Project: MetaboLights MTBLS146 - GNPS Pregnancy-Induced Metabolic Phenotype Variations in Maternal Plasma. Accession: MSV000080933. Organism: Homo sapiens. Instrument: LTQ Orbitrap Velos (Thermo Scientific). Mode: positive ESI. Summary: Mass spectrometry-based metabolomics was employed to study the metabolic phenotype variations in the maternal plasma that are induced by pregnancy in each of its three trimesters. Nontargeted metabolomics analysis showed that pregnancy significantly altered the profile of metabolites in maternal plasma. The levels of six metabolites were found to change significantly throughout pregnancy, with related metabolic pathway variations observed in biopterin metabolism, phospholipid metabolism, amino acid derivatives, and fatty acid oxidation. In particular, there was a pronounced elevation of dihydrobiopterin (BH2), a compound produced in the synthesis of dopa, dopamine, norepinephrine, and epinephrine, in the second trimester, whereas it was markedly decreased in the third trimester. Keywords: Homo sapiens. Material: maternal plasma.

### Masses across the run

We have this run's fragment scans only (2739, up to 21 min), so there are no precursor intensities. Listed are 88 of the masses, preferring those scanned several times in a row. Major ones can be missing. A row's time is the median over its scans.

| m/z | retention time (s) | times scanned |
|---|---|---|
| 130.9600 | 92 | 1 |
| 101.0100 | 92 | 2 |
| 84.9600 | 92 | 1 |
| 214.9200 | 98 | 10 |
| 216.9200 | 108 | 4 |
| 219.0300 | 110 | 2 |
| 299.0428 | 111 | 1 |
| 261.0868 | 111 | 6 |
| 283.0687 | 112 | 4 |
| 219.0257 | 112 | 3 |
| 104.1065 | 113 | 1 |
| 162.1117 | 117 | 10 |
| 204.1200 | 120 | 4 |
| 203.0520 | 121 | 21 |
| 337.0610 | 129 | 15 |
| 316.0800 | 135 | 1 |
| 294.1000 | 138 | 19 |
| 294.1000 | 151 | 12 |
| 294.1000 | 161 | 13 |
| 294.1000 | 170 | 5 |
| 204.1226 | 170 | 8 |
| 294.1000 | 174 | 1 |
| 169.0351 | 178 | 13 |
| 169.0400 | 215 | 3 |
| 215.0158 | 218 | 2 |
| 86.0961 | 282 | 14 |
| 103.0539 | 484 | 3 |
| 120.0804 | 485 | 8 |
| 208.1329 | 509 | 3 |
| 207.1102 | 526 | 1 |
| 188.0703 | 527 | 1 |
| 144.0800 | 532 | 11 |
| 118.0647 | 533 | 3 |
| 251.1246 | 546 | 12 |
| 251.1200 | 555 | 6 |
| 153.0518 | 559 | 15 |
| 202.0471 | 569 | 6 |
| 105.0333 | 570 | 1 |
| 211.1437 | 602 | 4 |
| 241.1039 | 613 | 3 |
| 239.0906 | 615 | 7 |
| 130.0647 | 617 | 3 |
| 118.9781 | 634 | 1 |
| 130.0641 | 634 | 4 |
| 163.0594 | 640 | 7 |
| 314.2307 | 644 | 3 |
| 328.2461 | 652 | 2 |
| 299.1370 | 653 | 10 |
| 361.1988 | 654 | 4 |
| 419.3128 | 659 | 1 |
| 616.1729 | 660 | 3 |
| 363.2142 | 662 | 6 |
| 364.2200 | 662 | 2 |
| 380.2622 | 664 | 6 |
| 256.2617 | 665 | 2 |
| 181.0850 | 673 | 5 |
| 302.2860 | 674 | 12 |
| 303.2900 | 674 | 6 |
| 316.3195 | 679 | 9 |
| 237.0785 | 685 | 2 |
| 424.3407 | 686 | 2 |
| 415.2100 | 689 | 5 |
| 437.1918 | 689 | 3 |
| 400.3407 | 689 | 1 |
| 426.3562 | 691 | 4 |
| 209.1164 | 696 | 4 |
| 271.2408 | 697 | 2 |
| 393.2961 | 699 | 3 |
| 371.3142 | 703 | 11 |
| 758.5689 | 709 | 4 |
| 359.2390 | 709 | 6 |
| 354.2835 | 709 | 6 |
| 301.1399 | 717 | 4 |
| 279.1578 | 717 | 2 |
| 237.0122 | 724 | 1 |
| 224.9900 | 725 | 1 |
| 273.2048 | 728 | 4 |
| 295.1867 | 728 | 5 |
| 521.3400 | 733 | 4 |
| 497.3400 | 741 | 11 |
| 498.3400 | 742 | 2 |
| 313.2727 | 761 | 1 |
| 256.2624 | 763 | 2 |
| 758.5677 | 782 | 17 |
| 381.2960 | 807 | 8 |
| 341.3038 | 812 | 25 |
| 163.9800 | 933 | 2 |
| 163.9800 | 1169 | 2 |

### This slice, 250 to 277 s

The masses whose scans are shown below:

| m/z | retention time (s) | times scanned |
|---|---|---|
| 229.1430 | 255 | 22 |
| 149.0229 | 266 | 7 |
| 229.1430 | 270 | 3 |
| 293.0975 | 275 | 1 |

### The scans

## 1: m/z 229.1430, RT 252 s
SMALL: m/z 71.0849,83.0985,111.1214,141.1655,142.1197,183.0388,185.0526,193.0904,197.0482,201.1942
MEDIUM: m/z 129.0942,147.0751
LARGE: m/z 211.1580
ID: Tentative composition C12H21O4+. A better scan would help confirm this. Some main peaks are unassigned, so the spectrum may be mixed.

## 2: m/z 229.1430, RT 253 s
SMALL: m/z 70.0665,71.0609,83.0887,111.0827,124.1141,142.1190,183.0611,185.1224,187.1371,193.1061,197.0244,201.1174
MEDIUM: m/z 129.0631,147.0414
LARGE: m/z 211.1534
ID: Tentative composition C12H21O4+. A better scan would help confirm this. Some main peaks are unassigned, so the spectrum may be mixed.

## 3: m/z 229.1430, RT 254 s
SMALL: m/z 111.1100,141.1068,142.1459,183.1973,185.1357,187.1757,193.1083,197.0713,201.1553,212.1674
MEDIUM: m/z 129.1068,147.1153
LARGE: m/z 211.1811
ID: Tentative composition C12H21O4+. A better scan would help confirm this. Some main peaks are unassigned, so the spectrum may be mixed.

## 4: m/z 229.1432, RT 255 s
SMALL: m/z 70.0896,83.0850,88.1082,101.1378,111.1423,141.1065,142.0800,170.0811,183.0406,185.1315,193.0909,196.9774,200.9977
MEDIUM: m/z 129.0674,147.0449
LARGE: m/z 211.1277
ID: Tentative composition C12H21O4+. A better scan would help confirm this. Some main peaks are unassigned, so the spectrum may be mixed.

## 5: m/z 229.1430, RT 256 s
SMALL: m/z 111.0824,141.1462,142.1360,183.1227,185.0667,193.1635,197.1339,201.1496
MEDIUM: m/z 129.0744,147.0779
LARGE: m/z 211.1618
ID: Tentative composition C12H21O4+. A better scan would help confirm this. Some main peaks are unassigned, so the spectrum may be mixed.

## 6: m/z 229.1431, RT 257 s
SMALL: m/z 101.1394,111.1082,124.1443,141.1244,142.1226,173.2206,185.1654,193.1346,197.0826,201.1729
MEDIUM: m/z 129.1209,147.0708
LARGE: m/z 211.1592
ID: Tentative composition C12H21O4+. A better scan would help confirm this. Some main peaks are unassigned, so the spectrum may be mixed.

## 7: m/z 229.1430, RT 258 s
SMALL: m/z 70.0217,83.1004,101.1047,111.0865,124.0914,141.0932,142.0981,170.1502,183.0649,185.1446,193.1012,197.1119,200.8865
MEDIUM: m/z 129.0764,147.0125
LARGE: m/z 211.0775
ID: Composition C12H21O4+; not identified further. A better scan would help confirm this. Some main peaks are unassigned, so the spectrum may be mixed.

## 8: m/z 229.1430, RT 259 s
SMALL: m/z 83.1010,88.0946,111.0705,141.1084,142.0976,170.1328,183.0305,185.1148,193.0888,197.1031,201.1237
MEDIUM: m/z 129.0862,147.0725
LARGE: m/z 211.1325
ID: Tentative composition C12H21O4+. A better scan would help confirm this. Estimated probability 0.73.
Peak assignments: m/z 211.1325 C12H19O3+ (H2O lost)

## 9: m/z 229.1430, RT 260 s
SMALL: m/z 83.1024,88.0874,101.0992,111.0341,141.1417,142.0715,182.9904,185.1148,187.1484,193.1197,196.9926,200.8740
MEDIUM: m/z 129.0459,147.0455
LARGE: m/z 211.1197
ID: Tentative composition C12H21O4+. A better scan would help confirm this. Some main peaks are unassigned, so the spectrum may be mixed.

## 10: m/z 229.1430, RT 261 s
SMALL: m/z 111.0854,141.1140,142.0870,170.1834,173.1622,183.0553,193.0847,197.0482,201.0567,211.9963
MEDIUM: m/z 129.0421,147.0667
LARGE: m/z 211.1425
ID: Tentative composition C12H21O4+. A better scan would help confirm this. Some main peaks are unassigned, so the spectrum may be mixed.

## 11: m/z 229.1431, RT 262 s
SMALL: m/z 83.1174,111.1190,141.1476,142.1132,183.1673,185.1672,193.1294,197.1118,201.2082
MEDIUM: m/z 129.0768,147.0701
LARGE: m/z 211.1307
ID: Tentative composition C12H21O4+. A better scan would help confirm this.

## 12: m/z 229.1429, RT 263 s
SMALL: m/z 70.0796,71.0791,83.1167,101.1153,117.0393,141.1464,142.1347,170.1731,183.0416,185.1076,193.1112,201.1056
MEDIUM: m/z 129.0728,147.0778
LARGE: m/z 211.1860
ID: Tentative composition C12H21O4+. A better scan would help confirm this. Some main peaks are unassigned, so the spectrum may be mixed.

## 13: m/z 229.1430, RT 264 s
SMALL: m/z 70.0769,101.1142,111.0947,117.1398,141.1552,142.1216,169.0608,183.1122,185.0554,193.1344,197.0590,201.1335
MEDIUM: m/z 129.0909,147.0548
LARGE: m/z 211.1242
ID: Composition C12H21O4+; not identified further. A better scan would help confirm this. Some main peaks are unassigned, so the spectrum may be mixed.

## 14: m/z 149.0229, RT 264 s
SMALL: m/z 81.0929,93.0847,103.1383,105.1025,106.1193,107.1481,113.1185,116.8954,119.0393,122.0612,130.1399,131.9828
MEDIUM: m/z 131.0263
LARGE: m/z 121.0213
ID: Tentative composition C8H5O3+. A better scan would help confirm this. Some main peaks are unassigned, so the spectrum may be mixed.

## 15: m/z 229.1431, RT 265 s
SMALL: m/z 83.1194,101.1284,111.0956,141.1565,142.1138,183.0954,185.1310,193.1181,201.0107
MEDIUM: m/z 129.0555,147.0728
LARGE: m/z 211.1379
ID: Tentative composition C12H21O4+. A better scan would help confirm this. Some main peaks are unassigned, so the spectrum may be mixed.

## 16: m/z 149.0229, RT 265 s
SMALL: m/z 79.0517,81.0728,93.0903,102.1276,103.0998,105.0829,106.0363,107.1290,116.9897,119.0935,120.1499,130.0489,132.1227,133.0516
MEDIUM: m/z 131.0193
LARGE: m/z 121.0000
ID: Tentative composition C8H5O3+. A better scan would help confirm this. Some main peaks are unassigned, so the spectrum may be mixed.

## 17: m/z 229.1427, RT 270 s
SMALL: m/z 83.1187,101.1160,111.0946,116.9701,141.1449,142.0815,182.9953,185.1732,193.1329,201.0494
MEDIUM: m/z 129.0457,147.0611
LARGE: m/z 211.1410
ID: Tentative composition C12H21O4+. A better scan would help confirm this. Some main peaks are unassigned, so the spectrum may be mixed.

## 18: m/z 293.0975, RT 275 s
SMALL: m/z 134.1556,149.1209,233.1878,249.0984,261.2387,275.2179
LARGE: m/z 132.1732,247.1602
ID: Tentative composition C10H17N2O8+. Another ion of the same compound would help confirm this. Some main peaks are unassigned, so the spectrum may be mixed.

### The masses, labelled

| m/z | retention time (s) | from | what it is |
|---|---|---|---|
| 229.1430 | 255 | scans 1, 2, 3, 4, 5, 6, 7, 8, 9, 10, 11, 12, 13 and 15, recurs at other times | tentatively C12H21O4+ (the spectrum may be mixed) (perhaps background, or a peak's tail) |
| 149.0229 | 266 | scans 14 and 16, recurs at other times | tentatively C8H5O3+ (the spectrum may be mixed) (perhaps background, or a peak's tail) |
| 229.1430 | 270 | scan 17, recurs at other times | tentatively C12H21O4+ (the spectrum may be mixed) (perhaps background, or a peak's tail) |
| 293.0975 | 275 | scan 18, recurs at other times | tentatively C10H17N2O8+ (the spectrum may be mixed) (perhaps background, or a peak's tail) |